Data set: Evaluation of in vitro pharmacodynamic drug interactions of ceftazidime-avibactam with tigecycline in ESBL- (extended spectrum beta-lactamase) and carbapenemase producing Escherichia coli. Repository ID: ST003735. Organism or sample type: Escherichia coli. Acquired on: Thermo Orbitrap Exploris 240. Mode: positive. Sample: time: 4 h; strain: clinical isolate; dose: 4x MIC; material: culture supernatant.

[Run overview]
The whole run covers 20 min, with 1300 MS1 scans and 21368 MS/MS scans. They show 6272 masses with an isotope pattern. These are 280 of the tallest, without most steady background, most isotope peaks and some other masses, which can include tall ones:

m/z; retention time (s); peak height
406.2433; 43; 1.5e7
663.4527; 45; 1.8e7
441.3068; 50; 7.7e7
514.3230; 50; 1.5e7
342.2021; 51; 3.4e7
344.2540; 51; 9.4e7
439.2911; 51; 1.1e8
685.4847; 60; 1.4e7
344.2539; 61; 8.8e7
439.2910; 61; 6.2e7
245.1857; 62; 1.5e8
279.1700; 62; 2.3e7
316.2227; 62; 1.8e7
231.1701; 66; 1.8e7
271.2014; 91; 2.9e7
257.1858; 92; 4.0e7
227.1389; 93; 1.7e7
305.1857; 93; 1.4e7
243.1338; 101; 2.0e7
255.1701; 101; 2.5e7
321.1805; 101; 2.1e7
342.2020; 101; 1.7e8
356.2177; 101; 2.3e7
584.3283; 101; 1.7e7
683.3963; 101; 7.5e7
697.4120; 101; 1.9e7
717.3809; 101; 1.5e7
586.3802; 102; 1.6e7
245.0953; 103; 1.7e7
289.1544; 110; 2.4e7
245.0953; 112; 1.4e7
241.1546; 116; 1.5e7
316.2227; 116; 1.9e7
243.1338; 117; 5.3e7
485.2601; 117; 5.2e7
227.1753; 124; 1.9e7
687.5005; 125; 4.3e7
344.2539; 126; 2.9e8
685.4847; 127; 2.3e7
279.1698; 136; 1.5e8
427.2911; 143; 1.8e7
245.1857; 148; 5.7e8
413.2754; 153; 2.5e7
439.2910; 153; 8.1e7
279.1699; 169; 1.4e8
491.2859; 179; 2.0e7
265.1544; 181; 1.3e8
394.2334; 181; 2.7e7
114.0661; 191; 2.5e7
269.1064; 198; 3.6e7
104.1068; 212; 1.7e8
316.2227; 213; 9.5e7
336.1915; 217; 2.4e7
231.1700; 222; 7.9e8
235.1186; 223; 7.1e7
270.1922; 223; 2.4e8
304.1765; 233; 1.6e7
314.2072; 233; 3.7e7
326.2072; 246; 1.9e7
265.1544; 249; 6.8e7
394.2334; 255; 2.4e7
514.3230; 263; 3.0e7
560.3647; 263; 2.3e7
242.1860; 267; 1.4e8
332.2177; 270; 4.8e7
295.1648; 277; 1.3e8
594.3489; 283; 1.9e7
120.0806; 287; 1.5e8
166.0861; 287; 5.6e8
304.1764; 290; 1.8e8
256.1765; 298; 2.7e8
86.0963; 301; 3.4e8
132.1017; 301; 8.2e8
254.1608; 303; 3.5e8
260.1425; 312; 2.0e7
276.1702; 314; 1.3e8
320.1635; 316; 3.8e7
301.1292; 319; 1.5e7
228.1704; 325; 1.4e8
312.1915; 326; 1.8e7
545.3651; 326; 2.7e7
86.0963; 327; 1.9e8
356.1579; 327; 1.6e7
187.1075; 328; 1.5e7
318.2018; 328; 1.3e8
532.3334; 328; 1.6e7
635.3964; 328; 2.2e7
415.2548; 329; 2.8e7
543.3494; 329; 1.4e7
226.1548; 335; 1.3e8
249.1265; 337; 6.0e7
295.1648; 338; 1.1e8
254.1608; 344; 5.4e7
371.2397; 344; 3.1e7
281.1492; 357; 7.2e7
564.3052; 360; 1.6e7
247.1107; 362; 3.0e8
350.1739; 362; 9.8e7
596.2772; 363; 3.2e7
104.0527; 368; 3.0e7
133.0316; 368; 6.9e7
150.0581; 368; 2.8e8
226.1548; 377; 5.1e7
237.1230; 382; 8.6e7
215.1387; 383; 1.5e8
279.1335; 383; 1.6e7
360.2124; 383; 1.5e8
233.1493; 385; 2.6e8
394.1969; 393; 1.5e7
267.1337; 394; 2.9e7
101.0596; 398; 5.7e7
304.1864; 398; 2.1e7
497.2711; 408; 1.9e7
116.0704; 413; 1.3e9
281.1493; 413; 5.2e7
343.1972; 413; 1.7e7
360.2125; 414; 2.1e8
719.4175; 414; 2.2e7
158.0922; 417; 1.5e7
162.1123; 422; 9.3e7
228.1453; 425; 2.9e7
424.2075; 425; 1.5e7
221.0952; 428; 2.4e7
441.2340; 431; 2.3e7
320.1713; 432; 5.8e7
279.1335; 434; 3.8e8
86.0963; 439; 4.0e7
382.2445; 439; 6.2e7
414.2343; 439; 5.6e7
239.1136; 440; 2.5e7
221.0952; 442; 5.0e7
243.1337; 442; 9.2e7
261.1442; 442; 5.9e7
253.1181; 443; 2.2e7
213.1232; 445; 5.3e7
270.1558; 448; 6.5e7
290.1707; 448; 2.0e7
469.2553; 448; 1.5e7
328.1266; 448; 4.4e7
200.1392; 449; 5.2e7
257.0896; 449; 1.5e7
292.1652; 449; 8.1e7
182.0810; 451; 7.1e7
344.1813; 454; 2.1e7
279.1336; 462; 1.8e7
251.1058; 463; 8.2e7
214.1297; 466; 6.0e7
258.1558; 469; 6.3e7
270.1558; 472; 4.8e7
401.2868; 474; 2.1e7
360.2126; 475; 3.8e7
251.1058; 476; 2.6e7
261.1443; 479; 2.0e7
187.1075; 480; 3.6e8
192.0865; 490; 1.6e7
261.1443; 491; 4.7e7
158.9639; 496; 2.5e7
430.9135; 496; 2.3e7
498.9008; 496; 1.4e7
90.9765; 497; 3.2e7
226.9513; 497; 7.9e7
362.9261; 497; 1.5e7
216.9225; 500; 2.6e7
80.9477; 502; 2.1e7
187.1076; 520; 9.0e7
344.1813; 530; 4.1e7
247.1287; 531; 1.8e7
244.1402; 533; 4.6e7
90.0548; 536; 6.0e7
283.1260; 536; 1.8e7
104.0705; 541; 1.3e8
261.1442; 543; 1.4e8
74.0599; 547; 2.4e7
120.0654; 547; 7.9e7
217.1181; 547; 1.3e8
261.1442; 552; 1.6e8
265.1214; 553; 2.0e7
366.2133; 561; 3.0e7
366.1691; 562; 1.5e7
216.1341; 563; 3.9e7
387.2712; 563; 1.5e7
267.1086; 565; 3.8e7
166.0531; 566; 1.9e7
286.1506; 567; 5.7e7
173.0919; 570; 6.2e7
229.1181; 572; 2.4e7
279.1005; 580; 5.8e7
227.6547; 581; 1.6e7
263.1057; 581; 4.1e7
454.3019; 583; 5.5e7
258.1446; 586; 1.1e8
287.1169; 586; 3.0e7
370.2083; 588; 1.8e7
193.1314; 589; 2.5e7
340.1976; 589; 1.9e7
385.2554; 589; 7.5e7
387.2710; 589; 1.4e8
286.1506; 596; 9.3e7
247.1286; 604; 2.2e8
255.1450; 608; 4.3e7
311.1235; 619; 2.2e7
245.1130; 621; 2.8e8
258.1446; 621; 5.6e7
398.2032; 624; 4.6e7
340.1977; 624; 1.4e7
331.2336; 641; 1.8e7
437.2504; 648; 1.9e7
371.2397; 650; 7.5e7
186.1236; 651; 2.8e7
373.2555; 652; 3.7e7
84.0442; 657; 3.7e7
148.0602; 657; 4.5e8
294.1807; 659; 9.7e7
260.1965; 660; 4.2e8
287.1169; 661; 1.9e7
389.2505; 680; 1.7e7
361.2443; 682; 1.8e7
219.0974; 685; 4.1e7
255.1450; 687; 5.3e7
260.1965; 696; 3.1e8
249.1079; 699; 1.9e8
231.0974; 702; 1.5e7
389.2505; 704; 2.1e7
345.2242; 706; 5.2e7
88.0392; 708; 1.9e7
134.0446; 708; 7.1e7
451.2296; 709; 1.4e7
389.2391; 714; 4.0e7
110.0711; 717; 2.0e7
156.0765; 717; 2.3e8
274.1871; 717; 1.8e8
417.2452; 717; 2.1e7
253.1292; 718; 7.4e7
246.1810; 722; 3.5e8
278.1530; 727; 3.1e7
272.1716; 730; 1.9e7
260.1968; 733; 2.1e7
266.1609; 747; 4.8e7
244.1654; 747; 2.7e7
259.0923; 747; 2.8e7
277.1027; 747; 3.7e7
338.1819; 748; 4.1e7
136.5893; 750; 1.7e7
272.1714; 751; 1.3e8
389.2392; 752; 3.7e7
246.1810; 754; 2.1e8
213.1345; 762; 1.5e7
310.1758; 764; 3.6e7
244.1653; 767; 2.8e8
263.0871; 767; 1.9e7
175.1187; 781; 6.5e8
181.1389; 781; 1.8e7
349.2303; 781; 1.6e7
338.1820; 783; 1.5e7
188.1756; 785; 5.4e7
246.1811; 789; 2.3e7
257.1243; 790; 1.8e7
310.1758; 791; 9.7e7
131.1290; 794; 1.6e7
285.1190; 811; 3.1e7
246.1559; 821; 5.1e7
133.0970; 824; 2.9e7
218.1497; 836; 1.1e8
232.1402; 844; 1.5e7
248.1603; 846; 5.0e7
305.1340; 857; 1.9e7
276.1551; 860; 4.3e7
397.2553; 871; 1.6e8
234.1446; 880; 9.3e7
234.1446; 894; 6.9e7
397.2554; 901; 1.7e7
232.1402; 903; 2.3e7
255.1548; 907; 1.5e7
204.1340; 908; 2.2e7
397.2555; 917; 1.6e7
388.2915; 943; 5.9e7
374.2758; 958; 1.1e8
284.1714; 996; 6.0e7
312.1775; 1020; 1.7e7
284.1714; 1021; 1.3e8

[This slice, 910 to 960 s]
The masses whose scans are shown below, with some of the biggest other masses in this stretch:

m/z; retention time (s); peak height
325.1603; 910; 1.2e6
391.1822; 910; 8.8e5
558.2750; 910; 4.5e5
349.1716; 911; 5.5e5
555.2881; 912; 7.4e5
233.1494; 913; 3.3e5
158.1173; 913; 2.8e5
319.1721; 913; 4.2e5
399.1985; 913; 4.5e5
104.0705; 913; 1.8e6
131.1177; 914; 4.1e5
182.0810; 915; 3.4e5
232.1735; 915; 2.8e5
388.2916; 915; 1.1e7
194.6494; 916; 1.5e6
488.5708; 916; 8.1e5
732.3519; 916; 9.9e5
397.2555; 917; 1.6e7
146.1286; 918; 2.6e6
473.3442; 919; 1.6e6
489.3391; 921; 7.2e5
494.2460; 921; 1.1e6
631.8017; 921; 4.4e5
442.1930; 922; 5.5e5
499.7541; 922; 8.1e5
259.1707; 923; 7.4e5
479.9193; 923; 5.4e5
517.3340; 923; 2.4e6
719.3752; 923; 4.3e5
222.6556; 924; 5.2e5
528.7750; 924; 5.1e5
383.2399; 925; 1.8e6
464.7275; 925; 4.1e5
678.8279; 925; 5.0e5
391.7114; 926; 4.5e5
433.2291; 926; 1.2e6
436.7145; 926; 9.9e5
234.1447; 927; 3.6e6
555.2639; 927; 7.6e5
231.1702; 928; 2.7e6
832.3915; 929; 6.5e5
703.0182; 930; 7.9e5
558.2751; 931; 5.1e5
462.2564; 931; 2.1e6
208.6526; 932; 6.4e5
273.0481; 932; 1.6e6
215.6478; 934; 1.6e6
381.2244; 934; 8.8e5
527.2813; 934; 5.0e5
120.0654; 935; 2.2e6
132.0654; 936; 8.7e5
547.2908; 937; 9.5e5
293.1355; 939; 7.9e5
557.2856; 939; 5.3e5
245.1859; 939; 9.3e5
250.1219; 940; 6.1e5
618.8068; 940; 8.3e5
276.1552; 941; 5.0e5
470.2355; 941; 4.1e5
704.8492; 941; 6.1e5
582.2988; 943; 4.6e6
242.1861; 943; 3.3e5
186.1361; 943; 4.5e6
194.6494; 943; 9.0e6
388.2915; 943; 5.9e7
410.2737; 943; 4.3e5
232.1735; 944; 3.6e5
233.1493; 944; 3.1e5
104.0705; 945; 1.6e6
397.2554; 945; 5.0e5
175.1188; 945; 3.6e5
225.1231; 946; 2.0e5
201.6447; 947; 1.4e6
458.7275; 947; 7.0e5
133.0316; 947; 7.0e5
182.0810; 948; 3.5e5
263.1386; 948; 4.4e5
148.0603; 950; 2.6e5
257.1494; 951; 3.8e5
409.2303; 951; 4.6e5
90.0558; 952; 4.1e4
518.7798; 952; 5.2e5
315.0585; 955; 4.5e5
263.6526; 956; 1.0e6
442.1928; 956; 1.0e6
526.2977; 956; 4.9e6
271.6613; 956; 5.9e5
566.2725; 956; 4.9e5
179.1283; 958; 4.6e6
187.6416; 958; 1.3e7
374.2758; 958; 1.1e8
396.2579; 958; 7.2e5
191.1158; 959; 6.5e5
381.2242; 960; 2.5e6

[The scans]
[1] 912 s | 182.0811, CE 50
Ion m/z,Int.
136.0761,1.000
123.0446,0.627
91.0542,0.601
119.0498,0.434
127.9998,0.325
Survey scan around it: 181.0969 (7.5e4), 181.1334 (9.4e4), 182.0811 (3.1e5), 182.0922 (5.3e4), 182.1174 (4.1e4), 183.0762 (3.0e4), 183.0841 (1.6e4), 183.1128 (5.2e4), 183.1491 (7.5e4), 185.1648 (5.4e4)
Tentatively Tyrosine, NC(Cc1ccc(O)cc1)C(=O)O or a related isomer (C9H11NO3, [M+H]+).
Candidates for C9H11NO3 [M+H]+, with the chance of each:
- Tyrosine, NC(Cc1ccc(O)cc1)C(=O)O: 0.42
- 3-Hydroxyphenylalanine, NC(Cc1cccc(O)c1)C(=O)O: 0.04
- o-Tyrosine, NC(Cc1ccccc1O)C(=O)O: 0.03
- none of these: 0.51
Fragment ions:
- 136.0761 = C8H10NO+ loss of CH2O2
- 123.0446 = C7H7O2+ loss of C2H5NO
- 119.0498 = C8H7O+ loss of CH5NO2
- 91.0542 = C7H7+ loss of C2H5NO3

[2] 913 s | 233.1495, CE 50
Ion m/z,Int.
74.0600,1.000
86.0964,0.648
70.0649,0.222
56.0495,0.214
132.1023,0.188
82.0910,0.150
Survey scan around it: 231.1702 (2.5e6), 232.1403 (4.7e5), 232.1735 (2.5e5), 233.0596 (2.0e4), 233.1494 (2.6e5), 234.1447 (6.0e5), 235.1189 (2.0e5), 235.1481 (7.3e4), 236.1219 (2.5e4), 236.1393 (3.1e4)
C10H21N2O4+; most likely C10H20N2O4 as [M+H]+. No structure assigned.
Fragment ions:
- 132.1023 = C6H14NO2+ loss of C4H7NO2
- 86.0964 = C5H12N+ loss of C5H9NO4
- 74.0600 = C3H8NO+ loss of C7H13NO3
- 70.0649 = C4H8N+ loss of C6H13NO4
- 56.0495 = C3H6N+ loss of C7H15NO4

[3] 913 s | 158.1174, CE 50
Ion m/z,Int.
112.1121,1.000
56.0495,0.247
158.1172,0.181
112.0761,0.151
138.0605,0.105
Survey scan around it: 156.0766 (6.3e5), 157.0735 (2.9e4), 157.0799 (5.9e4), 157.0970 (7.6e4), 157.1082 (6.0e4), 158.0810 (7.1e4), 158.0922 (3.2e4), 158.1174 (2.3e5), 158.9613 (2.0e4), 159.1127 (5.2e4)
C8H16NO2+; most likely C8H15NO2 as [M+H]+. No structure assigned.
Fragment ions:
- 158.1172 = precursor
- 112.1121 = C7H14N+ loss of CH2O2
- 112.0761 = C6H10NO+ loss of C2H6O
- 56.0495 = C3H6N+ loss of C5H10O2

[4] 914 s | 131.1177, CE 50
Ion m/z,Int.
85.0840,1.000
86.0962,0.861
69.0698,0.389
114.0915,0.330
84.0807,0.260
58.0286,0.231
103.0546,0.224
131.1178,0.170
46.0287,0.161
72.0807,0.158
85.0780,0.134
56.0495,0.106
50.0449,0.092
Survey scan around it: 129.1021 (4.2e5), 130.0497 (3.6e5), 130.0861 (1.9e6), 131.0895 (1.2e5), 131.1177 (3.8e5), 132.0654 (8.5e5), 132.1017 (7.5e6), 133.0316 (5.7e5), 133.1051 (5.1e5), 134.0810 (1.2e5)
Ion formula C6H15N2O+; adduct and structure open.
Fragment ions:
- 131.1178 = precursor
- 114.0915 = C6H12NO+ loss of NH3
- 86.0962 = C5H12N+ loss of CH3NO
- 84.0807 = C5H10N+ loss of CH5NO
- 72.0807 = C4H10N+ loss of C2H5NO
- 69.0698 = C5H9+ loss of CH6N2O
- 58.0286 = C2H4NO+ loss of C4H11N
- 56.0495 = C3H6N+ loss of C3H9NO
- 46.0287 = CH4NO+ loss of C5H11N

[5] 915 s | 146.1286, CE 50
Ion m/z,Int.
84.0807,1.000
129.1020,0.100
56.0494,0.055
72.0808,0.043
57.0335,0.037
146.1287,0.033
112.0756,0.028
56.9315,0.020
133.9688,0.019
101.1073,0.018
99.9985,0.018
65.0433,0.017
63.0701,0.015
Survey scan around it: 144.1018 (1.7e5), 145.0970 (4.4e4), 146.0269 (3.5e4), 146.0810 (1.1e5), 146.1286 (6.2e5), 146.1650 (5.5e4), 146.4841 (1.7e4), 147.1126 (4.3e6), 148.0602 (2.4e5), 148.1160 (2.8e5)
[M+H]+ of C6H15N3O; best candidate, uncertain: Lysinamide, NCCCCC(N)C(N)=O.
Candidates for C6H15N3O [M+H]+, with the chance of each:
- Lysinamide, NCCCCC(N)C(N)=O: 0.66
- none of these: 0.34
Fragment ions:
- 146.1287 = precursor
- 129.1020 = C6H13N2O+ loss of NH3
- 84.0807 = C5H10N+ loss of CH6N2O
- 72.0808 = C4H10N+ loss of C2H6N2O
- 56.0494 = C3H6N+ loss of C3H10N2O

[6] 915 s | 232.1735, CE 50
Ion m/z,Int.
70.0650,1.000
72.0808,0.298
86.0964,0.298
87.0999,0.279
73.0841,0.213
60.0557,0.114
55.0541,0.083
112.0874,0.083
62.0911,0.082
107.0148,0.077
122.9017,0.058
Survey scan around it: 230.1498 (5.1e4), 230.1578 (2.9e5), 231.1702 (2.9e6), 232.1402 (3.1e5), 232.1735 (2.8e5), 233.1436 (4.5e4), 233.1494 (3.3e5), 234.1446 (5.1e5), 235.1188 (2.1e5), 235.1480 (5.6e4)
Tentatively ValylIsoleucine, CCC(C)C(NC(=O)C(N)C(C)C)C(=O)O or a related isomer (C11H22N2O3, [M+H]+). The selected precursor is its M+1 isotope peak. The spectrum may be mixed.

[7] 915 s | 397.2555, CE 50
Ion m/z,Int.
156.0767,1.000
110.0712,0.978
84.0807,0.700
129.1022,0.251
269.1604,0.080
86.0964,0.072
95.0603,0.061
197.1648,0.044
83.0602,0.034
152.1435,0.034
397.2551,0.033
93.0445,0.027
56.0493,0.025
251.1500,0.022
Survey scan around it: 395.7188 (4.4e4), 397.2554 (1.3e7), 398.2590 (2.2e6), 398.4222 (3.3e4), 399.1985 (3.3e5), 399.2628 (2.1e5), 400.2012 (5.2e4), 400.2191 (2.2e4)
Tentatively CC(C)CC(NC(=O)C(Cc1cnc[nH]1)NC(=O)C(N)CCCCN)C(=O)O or a related isomer (C18H32N6O4, [M+H]+).
Fragment ions:
- 397.2551 = precursor
- 269.1604 = C12H21N4O3+ loss of C6H12N2O
- 197.1648 = C11H21N2O+
- 156.0767 = C6H10N3O2+
- 129.1022 = C6H13N2O+
- 110.0712 = C5H8N3+
- 95.0603 = C5H7N2+
- 86.0964 = C5H12N+
- 84.0807 = C5H10N+

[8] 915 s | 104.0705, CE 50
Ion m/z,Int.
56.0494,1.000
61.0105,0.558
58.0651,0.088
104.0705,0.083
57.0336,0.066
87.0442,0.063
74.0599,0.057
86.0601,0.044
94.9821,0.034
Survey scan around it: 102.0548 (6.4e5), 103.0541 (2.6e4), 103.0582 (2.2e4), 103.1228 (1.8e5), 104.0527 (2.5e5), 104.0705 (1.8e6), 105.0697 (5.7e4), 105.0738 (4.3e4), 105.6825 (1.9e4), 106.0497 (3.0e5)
C4H10NO2+; most likely C4H9NO2 as [M+H]+. No structure assigned.
Candidates for C4H9NO2 [M+H]+, with the chance of each:
- (3-aminooxetan-3-yl)methanol, NC1(CO)COC1: 0.11
- none of these: 0.89
Fragment ions:
- 104.0705 = precursor
- 87.0442 = C4H7O2+ loss of NH3
- 86.0601 = C4H8NO+ loss of H2O
- 74.0599 = C3H8NO+ loss of CH2O
- 58.0651 = C3H8N+ loss of CH2O2
- 57.0336 = C3H5O+ loss of CH5NO
- 56.0494 = C3H6N+ loss of CH4O2

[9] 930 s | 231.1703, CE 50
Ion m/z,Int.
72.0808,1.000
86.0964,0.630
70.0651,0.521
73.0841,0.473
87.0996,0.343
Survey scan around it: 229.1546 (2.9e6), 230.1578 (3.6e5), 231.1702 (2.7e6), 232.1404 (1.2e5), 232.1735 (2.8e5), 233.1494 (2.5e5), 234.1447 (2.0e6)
C11H23N2O3+; most likely C11H22N2O3 as [M+H]+. No structure assigned.
Fragment ions:
- 86.0964 = C5H12N+ loss of C6H11NO3
- 72.0808 = C4H10N+ loss of C7H13NO3
- 70.0651 = C4H8N+ loss of C7H15NO3

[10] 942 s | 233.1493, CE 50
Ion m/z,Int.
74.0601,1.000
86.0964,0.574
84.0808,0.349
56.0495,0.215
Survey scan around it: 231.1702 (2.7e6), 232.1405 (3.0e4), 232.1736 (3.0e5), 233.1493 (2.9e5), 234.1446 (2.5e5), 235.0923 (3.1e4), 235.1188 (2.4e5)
C10H21N2O4+; most likely C10H20N2O4 as [M+H]+. No structure assigned.
Candidates for C10H20N2O4 [M+H]+, with the chance of each:
- Threonylleucine, CC(C)CC(NC(=O)C(N)C(C)O)C(=O)O: 0.08
- 2-[(3-amino-2-hydroxybutanoyl)amino]-4-methylpentanoic acid, CC(C)CC(NC(=O)C(O)C(C)N)C(=O)O: 0.03
- none of these: 0.89
Fragment ions:
- 86.0964 = C5H12N+ loss of C5H9NO4
- 84.0808 = C5H10N+ loss of C5H11NO4
- 74.0601 = C3H8NO+ loss of C7H13NO3
- 56.0495 = C3H6N+ loss of C7H15NO4

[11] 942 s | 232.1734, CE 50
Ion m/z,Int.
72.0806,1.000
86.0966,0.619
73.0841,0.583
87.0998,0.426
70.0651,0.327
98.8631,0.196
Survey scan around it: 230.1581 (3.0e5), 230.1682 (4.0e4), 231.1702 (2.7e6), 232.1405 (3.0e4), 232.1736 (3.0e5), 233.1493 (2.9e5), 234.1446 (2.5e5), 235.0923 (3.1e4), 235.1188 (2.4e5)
Tentatively ValylIsoleucine, CCC(C)C(NC(=O)C(N)C(C)C)C(=O)O or a related isomer (C11H22N2O3, [M+H]+). The selected precursor is its M+1 isotope peak.

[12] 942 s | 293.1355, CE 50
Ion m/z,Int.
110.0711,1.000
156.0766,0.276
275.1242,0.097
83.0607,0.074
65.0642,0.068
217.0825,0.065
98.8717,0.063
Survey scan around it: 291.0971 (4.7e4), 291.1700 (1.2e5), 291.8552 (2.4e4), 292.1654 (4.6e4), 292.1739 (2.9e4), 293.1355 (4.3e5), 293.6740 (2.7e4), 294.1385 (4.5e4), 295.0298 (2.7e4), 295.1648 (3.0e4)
[M+H]+ of C12H16N6O3; probably His-his, NC(Cc1c[nH]cn1)C(=O)NC(Cc1c[nH]cn1)C(=O)O or a near isomer.
Fragment ions:
- 275.1242 = C12H15N6O2+ loss of H2O
- 217.0825 = C9H9N6O+ loss of C3H8O2
- 156.0766 = C6H10N3O2+ loss of C6H7N3O
- 110.0711 = C5H8N3+ loss of C7H9N3O3
- 83.0607 = C4H7N2+

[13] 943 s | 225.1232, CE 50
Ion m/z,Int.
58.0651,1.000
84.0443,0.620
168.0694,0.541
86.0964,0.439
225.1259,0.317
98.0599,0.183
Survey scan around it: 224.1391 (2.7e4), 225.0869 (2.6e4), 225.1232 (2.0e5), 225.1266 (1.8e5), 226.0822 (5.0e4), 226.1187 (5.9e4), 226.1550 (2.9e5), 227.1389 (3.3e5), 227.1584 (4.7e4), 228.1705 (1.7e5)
Ion formula C11H17N2O3+; adduct and structure open. This scan alone may not settle the call. The spectrum may be mixed.
Fragment ions:
- 225.1259 = precursor
- 98.0599 = C5H8NO+ loss of C6H9NO2
- 86.0964 = C5H12N+ loss of C6H5NO3
- 84.0443 = C4H6NO+ loss of C7H11NO2
- 58.0651 = C3H8N+ loss of C8H9NO3

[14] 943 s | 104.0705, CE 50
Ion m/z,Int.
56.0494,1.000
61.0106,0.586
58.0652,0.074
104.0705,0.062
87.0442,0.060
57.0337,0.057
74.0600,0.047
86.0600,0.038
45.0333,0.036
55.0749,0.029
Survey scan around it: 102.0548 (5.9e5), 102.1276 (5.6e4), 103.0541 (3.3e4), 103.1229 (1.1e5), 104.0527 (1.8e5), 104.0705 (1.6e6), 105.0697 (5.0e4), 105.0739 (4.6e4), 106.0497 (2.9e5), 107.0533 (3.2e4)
C4H10NO2+; most likely C4H9NO2 as [M+H]+. No structure assigned.
Candidates for C4H9NO2 [M+H]+, with the chance of each:
- (3-aminooxetan-3-yl)methanol, NC1(CO)COC1: 0.11
- none of these: 0.89
Fragment ions:
- 104.0705 = precursor
- 87.0442 = C4H7O2+ loss of NH3
- 74.0600 = C3H8NO+ loss of CH2O
- 58.0652 = C3H8N+ loss of CH2O2
- 57.0337 = C3H5O+ loss of CH5NO
- 56.0494 = C3H6N+ loss of CH4O2

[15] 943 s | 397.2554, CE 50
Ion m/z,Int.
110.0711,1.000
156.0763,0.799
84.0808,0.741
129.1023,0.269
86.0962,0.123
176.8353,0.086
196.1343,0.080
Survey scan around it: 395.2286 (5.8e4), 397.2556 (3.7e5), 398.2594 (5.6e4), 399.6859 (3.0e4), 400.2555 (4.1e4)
Tentatively CC(C)CC(NC(=O)C(N)CCCCN)C(=O)NC(Cc1cnc[nH]1)C(=O)O or a related isomer (C18H32N6O4, [M+H]+).
Candidates for C18H32N6O4 [M+H]+, with the chance of each:
- CC(C)CC(NC(=O)C(N)CCCCN)C(=O)NC(Cc1cnc[nH]1)C(=O)O: 0.08
- CCC(C)C(NC(=O)C(N)CCCCN)C(=O)NC(Cc1cnc[nH]1)C(=O)O: 0.08
- none of these: 0.84
Fragment ions:
- 156.0763 = C6H10N3O2+
- 129.1023 = C6H13N2O+
- 110.0711 = C5H8N3+
- 86.0962 = C5H12N+
- 84.0808 = C5H10N+

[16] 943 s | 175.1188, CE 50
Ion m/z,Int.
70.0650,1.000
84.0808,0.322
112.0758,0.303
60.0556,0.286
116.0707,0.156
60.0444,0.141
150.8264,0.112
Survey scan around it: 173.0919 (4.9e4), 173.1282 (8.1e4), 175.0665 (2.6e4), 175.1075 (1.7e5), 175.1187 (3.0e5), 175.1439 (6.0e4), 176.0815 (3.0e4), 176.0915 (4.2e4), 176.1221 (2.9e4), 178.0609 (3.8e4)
Ion formula C6H15N4O2+; adduct and structure open. This scan alone may not settle the call.
Fragment ions:
- 116.0707 = C5H10NO2+ loss of CH5N3
- 84.0808 = C5H10N+ loss of CH5N3O2
- 70.0650 = C4H8N+ loss of C2H7N3O2
- 60.0444 = C2H6NO+ loss of C4H9N3O

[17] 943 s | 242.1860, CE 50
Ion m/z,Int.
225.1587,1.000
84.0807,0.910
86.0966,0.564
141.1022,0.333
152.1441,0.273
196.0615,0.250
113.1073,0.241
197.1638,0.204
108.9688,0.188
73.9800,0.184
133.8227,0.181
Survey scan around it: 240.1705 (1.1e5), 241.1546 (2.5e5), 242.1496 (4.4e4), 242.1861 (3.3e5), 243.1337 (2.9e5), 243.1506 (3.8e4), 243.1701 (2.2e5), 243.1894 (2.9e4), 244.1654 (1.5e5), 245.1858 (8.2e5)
C12H24N3O2+; most likely C12H23N3O2 as [M+H]+. No structure assigned.
Candidates for C12H23N3O2 [M+H]+, with the chance of each:
- 3-(4-aminobutyl)-6-(2-methylpropyl)piperazine-2,5-dione, CC(C)CC1NC(=O)C(CCCCN)NC1=O: 0.34
- 3-(4-aminobutyl)-6-[(2S)-butan-2-yl]piperazine-2,5-dione, CCC(C)C1NC(=O)C(CCCCN)NC1=O (in silico): 0.12
- none of these: 0.54
Fragment ions:
- 225.1587 = C12H21N2O2+ loss of NH3
- 197.1638 = C11H21N2O+ loss of CH3NO
- 152.1441 = C10H18N+ loss of C2H6N2O2
- 141.1022 = C7H13N2O+ loss of C5H11NO
- 113.1073 = C6H13N2+ loss of C6H11NO2
- 86.0966 = C5H12N+ loss of C7H12N2O2
- 84.0807 = C5H10N+ loss of C7H14N2O2

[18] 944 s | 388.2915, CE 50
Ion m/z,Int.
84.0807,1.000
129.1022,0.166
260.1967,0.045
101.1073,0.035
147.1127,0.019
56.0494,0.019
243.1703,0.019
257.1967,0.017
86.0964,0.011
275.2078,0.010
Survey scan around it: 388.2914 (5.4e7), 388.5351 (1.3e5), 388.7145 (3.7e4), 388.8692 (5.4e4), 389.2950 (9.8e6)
Ion formula C18H38N5O4+; adduct and structure open.
Fragment ions:
- 260.1967 = C12H26N3O3+ loss of C6H12N2O
- 129.1022 = C6H13N2O+
- 84.0807 = C5H10N+

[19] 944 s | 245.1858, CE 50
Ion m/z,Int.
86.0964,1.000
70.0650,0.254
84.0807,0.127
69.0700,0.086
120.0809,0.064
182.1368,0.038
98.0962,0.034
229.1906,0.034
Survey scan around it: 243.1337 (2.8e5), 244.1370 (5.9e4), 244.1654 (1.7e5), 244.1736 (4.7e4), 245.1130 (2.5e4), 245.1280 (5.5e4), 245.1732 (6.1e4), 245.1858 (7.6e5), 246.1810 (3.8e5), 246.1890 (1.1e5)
Tentatively H-Leu-Ile-OH, CCC(C)C(NC(=O)C(N)CC(C)C)C(=O)O or a related isomer (C12H24N2O3, [M+H]+).
Fragment ions:
- 120.0809 = C8H10N+
- 86.0964 = C5H12N+ loss of C7H13NO3
- 84.0807 = C5H10N+ loss of C7H15NO3
- 70.0650 = C4H8N+ loss of C8H17NO3
- 69.0700 = C5H9+ loss of C7H16N2O3

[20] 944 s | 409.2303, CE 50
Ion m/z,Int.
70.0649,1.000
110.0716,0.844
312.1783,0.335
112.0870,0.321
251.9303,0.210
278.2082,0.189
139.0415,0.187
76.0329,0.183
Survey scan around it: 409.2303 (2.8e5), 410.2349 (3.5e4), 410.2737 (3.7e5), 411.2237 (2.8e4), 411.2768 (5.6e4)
C17H29N8O4+; most likely C17H28N8O4 as [M+H]+. No structure assigned.
Candidates for C17H28N8O4 [M+H]+, with the chance of each:
- NC(N)=NCCCC(NC(=O)C(Cc1cnc[nH]1)NC(=O)C1CCCN1)C(=O)O: 0.16
- NC(N)=NCCCC(N)C(=O)NC(Cc1cnc[nH]1)C(=O)N1CCCC1C(=O)O: 0.08
- none of these: 0.76
Fragment ions:
- 312.1783 = C12H22N7O3+ loss of C5H7NO
- 112.0870 = C5H10N3+
- 110.0716 = C5H8N3+
- 70.0649 = C4H8N+

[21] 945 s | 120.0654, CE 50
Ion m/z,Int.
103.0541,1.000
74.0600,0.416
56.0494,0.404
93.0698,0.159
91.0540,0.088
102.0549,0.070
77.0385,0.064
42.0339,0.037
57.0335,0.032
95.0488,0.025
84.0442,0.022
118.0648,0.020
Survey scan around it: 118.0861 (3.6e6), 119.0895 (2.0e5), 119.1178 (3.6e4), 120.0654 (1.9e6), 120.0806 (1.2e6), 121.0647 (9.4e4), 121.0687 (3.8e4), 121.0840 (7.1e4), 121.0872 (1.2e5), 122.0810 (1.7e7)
Ion formula C4H10NO3+; adduct and structure open.

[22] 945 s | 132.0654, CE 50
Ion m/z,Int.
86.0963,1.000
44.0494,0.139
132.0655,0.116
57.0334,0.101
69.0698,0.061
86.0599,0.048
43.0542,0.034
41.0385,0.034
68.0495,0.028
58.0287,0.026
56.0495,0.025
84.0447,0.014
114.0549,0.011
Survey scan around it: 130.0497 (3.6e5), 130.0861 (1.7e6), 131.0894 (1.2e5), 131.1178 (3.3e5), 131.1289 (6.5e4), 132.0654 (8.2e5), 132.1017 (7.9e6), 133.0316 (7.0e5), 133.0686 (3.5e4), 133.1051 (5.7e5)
Ion formula C5H10NO3+; adduct and structure open. Some main peaks are unassigned, so the spectrum may be mixed. The spectrum may be mixed.

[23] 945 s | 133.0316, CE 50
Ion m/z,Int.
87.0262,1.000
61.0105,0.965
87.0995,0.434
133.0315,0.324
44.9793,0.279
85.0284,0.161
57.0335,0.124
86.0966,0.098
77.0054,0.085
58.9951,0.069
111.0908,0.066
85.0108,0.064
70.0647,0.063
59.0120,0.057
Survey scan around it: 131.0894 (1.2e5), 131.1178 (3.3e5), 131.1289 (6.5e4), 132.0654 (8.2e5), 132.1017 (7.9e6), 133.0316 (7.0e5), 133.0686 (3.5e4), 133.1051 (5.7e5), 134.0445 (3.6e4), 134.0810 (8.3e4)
C5H9O2S+; most likely C5H8O2S as [M+H]+. No structure assigned.
Candidates for C5H8O2S [M+H]+, with the chance of each:
- 3-methylsulfanyloxolan-2-one, CSC1CCOC1=O: 0.19
- none of these: 0.81
Fragment ions:
- 133.0315 = precursor
- 87.0262 = C4H7S+ loss of CH2O2
- 85.0284 = C4H5O2+ loss of CH4S
- 85.0108 = C4H5S+ loss of CH4O2
- 77.0054 = C2H5OS+ loss of C3H4O
- 61.0105 = C2H5S+ loss of C3H4O2
- 59.0120 = C2H3O2+ loss of C3H6S
- 58.9951 = C2H3S+ loss of C3H6O2
- 57.0335 = C3H5O+ loss of C2H4OS
- 44.9793 = CHS+ loss of C4H8O2

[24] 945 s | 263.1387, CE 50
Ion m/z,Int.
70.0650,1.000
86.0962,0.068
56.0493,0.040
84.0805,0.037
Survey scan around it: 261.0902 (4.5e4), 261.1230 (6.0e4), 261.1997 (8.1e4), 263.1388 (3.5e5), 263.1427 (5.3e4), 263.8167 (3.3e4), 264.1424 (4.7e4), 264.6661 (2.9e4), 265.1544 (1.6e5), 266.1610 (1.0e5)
Ion formula probably C14H19N2O3+.
Fragment ions:
- 86.0962 = C5H12N+ loss of C9H7NO3
- 70.0650 = C4H8N+ loss of C10H11NO3
- 56.0493 = C3H6N+

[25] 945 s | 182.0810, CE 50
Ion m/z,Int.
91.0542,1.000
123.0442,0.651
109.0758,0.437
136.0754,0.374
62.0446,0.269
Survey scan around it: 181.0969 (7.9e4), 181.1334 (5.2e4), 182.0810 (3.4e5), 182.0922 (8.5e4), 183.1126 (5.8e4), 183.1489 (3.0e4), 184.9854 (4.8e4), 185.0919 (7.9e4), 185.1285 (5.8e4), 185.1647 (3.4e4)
C9H12NO3+; most likely C9H11NO3 as [M+H]+. No structure assigned.
Candidates for C9H11NO3 [M+H]+, with the chance of each:
- Tyrosine, NC(Cc1ccc(O)cc1)C(=O)O: 0.34
- 3-Hydroxyphenylalanine, NC(Cc1cccc(O)c1)C(=O)O: 0.04
- none of these: 0.62
Fragment ions:
- 136.0754 = C8H10NO+ loss of CH2O2
- 123.0442 = C7H7O2+ loss of C2H5NO
- 91.0542 = C7H7+ loss of C2H5NO3

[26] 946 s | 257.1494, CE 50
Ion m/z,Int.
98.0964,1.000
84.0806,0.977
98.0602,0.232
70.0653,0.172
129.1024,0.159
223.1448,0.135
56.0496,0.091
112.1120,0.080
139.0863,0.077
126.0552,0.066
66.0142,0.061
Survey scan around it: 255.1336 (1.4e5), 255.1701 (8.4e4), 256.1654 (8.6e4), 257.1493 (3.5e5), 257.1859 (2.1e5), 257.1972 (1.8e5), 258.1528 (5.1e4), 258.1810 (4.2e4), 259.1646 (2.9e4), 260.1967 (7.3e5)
C12H21N2O4+; most likely C12H20N2O4 as [M+H]+. No structure assigned. Class: Carboxylic acids and derivatives. The spectrum may be mixed.
Candidates for C12H20N2O4 [M+H]+, with the chance of each:
- CCC(C)C(NC(=O)CN1CCCC1=O)C(=O)O: 0.10
- CC(C)CC(NC(=O)C1CCCN1C=O)C(=O)O (in silico): 0.06
- CCC(C)C(NC(=O)C1CCCN1C=O)C(=O)O (in silico): 0.05
- CC(C)CC(NC(=O)CN1CCCC1=O)C(=O)O: 0.03
- none of these: 0.76
Fragment ions:
- 139.0863 = C7H11N2O+ loss of C5H10O3
- 129.1024 = C6H13N2O+ loss of C6H8O3
- 126.0552 = C6H8NO2+ loss of C6H13NO2
- 112.1120 = C7H14N+ loss of C5H7NO4
- 98.0964 = C6H12N+ loss of C6H9NO4
- 98.0602 = C5H8NO+ loss of C7H13NO3
- 84.0806 = C5H10N+ loss of C7H11NO4
- 70.0653 = C4H8N+ loss of C8H13NO4
- 56.0496 = C3H6N+

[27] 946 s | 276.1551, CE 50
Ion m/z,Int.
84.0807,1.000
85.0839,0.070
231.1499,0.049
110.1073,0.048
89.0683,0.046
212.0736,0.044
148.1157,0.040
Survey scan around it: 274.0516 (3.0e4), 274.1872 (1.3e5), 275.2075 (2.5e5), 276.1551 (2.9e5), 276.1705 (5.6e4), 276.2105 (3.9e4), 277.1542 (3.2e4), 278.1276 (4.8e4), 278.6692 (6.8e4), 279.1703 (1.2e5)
C11H22N3O5+; most likely C11H21N3O5 as [M+H]+. No structure assigned. Class: Carboxylic acids and derivatives. This scan alone may not settle the call.
Candidates for C11H21N3O5 [M+H]+, with the chance of each:
- lysylglutamic acid, NCCCCC(N)C(=O)NC(CCC(=O)O)C(=O)O: 0.48
- gamma-Glutamyllysine, NCCCCC(NC(=O)CCC(N)C(=O)O)C(=O)O: 0.03
- none of these: 0.49
Fragment ions:
- 84.0807 = C5H10N+ loss of C6H12N2O5

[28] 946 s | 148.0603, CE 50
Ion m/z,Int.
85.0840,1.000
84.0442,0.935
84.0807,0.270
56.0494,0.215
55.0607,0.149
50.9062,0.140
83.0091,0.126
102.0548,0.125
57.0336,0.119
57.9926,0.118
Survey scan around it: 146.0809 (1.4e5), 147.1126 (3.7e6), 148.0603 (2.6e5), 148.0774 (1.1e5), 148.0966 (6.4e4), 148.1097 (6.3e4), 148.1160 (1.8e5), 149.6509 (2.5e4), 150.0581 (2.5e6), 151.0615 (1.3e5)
Ion formula C5H10NO4+; adduct and structure open. Possibly formed in the source. The spectrum may be mixed.

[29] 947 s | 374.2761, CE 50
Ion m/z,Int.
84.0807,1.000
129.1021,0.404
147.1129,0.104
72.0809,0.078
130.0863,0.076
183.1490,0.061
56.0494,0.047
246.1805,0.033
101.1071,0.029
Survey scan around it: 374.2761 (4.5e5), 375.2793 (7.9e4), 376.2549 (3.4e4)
Tentatively lysylvalyllysine, CC(C)C(NC(=O)C(N)CCCCN)C(=O)NC(CCCCN)C(=O)O or a related isomer (C17H35N5O4, [M+H]+). Class: Polypeptides.
Fragment ions:
- 183.1490 = C10H19N2O+ loss of C7H17N3O3
- 147.1129 = C6H15N2O2+
- 130.0863 = C6H12NO2+
- 129.1021 = C6H13N2O+
- 84.0807 = C5H10N+
- 72.0809 = C4H10N+
- 56.0494 = C3H6N+

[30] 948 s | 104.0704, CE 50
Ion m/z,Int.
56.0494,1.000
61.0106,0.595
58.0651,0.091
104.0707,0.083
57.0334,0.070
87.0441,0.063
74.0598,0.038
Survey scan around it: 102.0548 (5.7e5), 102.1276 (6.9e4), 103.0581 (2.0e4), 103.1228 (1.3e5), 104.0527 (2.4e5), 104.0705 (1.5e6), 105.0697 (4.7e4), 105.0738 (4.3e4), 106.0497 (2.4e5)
C4H10NO2+; most likely C4H9NO2 as [M+H]+. No structure assigned.
Candidates for C4H9NO2 [M+H]+, with the chance of each:
- (3-aminooxetan-3-yl)methanol, NC1(CO)COC1: 0.11
- none of these: 0.89
Fragment ions:
- 104.0707 = precursor
- 87.0441 = C4H7O2+ loss of NH3
- 58.0651 = C3H8N+ loss of CH2O2
- 57.0334 = C3H5O+ loss of CH5NO
- 56.0494 = C3H6N+ loss of CH4O2

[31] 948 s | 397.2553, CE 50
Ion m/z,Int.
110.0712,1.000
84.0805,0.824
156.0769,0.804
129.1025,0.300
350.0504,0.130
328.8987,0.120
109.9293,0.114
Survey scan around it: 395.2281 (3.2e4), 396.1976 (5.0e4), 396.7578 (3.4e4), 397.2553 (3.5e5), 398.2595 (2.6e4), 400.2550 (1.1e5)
Tentatively CC(C)CC(NC(=O)C(N)CCCCN)C(=O)NC(Cc1cnc[nH]1)C(=O)O or a related isomer (C18H32N6O4, [M+H]+). Class: Polypeptides.
Candidates for C18H32N6O4 [M+H]+, with the chance of each:
- CC(C)CC(NC(=O)C(N)CCCCN)C(=O)NC(Cc1cnc[nH]1)C(=O)O: 0.08
- CCC(C)C(NC(=O)C(N)CCCCN)C(=O)NC(Cc1cnc[nH]1)C(=O)O: 0.08
- none of these: 0.84
Fragment ions:
- 156.0769 = C6H10N3O2+
- 129.1025 = C6H13N2O+
- 110.0712 = C5H8N3+
- 84.0805 = C5H10N+

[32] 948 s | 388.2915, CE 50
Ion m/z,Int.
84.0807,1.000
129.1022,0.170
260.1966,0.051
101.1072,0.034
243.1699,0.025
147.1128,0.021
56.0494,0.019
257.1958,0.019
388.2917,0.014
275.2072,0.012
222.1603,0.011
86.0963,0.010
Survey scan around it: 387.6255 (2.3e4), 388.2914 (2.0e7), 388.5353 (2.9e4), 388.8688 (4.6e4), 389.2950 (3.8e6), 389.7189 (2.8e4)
C18H38N5O4+; most likely C18H37N5O4 as [M+H]+. No structure assigned.
Candidates for C18H37N5O4 [M+H]+, with the chance of each:
- lysylleucyllysine, CC(C)CC(NC(=O)C(N)CCCCN)C(=O)NC(CCCCN)C(=O)O: 0.13
- leucyllysyllysine, CC(C)CC(N)C(=O)NC(CCCCN)C(=O)NC(CCCCN)C(=O)O: 0.04
- lysylisoleucyllysine, CCC(C)C(NC(=O)C(N)CCCCN)C(=O)NC(CCCCN)C(=O)O: 0.04
- none of these: 0.79
Fragment ions:
- 388.2917 = precursor
- 260.1966 = C12H26N3O3+ loss of C6H12N2O
- 129.1022 = C6H13N2O+
- 84.0807 = C5H10N+

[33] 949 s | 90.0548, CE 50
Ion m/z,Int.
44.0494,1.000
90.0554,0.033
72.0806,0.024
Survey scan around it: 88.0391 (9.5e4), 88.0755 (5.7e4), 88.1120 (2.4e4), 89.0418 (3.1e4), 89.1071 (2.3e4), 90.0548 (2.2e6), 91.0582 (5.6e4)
[M+H]+ of C3H7NO2; best candidate, uncertain: Alanine, CC(N)C(=O)O.
Candidates for C3H7NO2 [M+H]+, with the chance of each:
- Alanine, CC(N)C(=O)O: 0.51
- Sarcosine, CNCC(=O)O: 0.13
- none of these: 0.36
Fragment ions:
- 90.0554 = precursor
- 44.0494 = C2H6N+ loss of CH2O2

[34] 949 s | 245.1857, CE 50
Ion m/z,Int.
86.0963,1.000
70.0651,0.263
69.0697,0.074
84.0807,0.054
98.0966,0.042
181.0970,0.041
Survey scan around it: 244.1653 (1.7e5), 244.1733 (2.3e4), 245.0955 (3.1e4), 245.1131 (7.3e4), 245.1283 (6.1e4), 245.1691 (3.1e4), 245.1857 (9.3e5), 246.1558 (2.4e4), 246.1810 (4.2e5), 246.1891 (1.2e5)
Tentatively H-Leu-Ile-OH, CCC(C)C(NC(=O)C(N)CC(C)C)C(=O)O or a related isomer (C12H24N2O3, [M+H]+).
Fragment ions:
- 98.0966 = C6H12N+ loss of C6H13NO3
- 86.0963 = C5H12N+ loss of C7H13NO3
- 84.0807 = C5H10N+ loss of C7H15NO3
- 70.0651 = C4H8N+ loss of C8H17NO3
- 69.0697 = C5H9+ loss of C7H16N2O3

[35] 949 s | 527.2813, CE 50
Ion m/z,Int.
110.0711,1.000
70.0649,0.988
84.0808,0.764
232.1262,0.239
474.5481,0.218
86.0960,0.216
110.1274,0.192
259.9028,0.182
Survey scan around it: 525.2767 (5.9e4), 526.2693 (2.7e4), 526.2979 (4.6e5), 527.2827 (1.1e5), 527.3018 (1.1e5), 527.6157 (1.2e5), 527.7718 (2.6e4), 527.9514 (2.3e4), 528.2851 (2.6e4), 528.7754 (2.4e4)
Fragments with one fitting formula: 110.0711 C5H8N3+, 86.0960 C5H12N+, 84.0808 C5H10N+, 70.0649 C4H8N+. No confident formula. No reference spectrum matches. The spectrum may be mixed.

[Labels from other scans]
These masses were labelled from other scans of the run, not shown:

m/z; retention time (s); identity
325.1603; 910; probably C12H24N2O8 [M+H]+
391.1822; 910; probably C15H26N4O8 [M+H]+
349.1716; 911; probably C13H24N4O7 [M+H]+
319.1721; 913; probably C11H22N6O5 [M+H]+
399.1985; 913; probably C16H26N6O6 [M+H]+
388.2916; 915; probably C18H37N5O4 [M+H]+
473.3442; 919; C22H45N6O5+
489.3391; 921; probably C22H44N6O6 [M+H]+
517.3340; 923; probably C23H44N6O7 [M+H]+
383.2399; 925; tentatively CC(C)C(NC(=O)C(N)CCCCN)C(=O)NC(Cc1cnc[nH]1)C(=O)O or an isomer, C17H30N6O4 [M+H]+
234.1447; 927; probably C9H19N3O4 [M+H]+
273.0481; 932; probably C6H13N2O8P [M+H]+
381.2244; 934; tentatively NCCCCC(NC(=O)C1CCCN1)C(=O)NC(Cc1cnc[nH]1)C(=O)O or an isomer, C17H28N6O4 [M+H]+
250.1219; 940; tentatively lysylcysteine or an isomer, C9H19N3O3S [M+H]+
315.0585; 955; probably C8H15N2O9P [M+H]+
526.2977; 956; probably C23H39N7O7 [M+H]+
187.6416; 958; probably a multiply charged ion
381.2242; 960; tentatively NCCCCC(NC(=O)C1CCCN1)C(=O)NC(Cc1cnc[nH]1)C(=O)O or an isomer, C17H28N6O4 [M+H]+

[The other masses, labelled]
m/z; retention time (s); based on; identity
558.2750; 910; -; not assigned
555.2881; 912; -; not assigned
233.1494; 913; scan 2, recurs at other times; probably C10H20N2O4 [M+H]+ (perhaps background, or a peak's tail)
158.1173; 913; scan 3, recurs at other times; probably C8H15NO2 [M+H]+ (perhaps background, or a peak's tail)
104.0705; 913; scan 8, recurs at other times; probably C4H9NO2 [M+H]+ (perhaps background, or a peak's tail)
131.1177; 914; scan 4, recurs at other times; C6H15N2O+ (perhaps background, or a peak's tail)
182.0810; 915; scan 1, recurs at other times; tentatively Tyrosine or an isomer, C9H11NO3 [M+H]+ (perhaps background, or a peak's tail)
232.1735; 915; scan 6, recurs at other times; perhaps an isotope peak of C11H23N2O3+ (perhaps background, or a peak's tail)
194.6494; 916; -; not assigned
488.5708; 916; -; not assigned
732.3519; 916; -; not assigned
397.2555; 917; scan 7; tentatively CC(C)CC(NC(=O)C(Cc1cnc[nH]1)NC(=O)C(N)CCCCN)C(=O)O or an isomer, C18H32N6O4 [M+H]+
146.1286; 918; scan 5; tentatively Lysinamide, C6H15N3O [M+H]+
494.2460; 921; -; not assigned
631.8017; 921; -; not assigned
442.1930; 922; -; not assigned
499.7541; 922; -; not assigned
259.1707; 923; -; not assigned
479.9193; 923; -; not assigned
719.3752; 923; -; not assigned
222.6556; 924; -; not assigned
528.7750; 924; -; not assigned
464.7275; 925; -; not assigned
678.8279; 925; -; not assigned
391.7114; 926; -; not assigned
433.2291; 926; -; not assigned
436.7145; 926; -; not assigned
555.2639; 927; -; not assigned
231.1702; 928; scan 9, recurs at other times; probably C11H22N2O3 [M+H]+ (perhaps background, or a peak's tail)
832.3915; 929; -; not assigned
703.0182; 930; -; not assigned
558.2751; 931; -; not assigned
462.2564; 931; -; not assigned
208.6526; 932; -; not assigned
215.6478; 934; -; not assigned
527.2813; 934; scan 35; not assigned
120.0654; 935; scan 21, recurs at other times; probably C4H10NO3+ (perhaps background, or a peak's tail)
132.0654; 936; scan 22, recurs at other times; probably C5H10NO3+ (the spectrum may be mixed) (perhaps background, or a peak's tail)
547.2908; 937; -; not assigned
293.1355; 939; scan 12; likely His-his or an isomer, C12H16N6O3 [M+H]+
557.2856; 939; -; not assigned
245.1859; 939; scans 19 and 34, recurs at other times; tentatively H-Leu-Ile-OH or an isomer, C12H24N2O3 [M+H]+ (perhaps background, or a peak's tail)
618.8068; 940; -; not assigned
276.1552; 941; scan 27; probably C11H21N3O5 [M+H]+
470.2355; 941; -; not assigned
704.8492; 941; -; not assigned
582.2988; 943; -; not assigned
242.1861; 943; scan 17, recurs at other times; probably C12H23N3O2 [M+H]+ (perhaps background, or a peak's tail)
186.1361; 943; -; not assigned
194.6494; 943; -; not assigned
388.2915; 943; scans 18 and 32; probably C18H37N5O4 [M+H]+
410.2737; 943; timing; probably [M+Na]+ of the molecule that gives 388.2915 (C18H37N5O4)
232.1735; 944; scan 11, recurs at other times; perhaps an isotope peak of C11H23N2O3+ (perhaps background, or a peak's tail)
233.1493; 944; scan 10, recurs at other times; probably C10H20N2O4 [M+H]+ (perhaps background, or a peak's tail)
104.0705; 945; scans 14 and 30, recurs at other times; probably C4H9NO2 [M+H]+ (perhaps background, or a peak's tail)
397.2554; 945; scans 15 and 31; tentatively CC(C)CC(NC(=O)C(N)CCCCN)C(=O)NC(Cc1cnc[nH]1)C(=O)O or an isomer, C18H32N6O4 [M+H]+
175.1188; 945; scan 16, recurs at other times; probably C6H15N4O2+ (perhaps background, or a peak's tail)
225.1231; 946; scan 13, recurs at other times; probably C11H17N2O3+ (the spectrum may be mixed) (perhaps background, or a peak's tail)
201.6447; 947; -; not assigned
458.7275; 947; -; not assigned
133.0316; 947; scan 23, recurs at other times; probably C5H8O2S [M+H]+ (perhaps background, or a peak's tail)
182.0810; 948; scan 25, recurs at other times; probably C9H11NO3 [M+H]+ (perhaps background, or a peak's tail)
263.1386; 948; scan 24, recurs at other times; tentatively C14H19N2O3+ (perhaps background, or a peak's tail)
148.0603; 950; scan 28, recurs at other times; probably C5H10NO4+ (the spectrum may be mixed) (perhaps background, or a peak's tail)
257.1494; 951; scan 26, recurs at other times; probably C12H20N2O4 [M+H]+ (the spectrum may be mixed) (perhaps background, or a peak's tail)
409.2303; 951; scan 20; probably C17H28N8O4 [M+H]+
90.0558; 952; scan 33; tentatively Alanine, C3H7NO2 [M+H]+
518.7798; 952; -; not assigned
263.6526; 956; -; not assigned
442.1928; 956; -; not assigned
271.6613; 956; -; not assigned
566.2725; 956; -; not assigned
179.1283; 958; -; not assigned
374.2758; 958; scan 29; tentatively lysylvalyllysine or an isomer, C17H35N5O4 [M+H]+
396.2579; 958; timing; probably [M+Na]+ of the molecule that gives 374.2758 (tentatively lysylvalyllysine or an isomer)
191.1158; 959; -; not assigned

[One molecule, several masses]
- At 943 s, 2 masses probably come from one molecule, C18H37N5O4: 388.2915 [M+H]+ and 410.2737 [M+Na]+.
- At 958 s, 2 masses probably come from one molecule, tentatively lysylvalyllysine or an isomer (C17H35N5O4): 374.2758 [M+H]+ and 396.2579 [M+Na]+.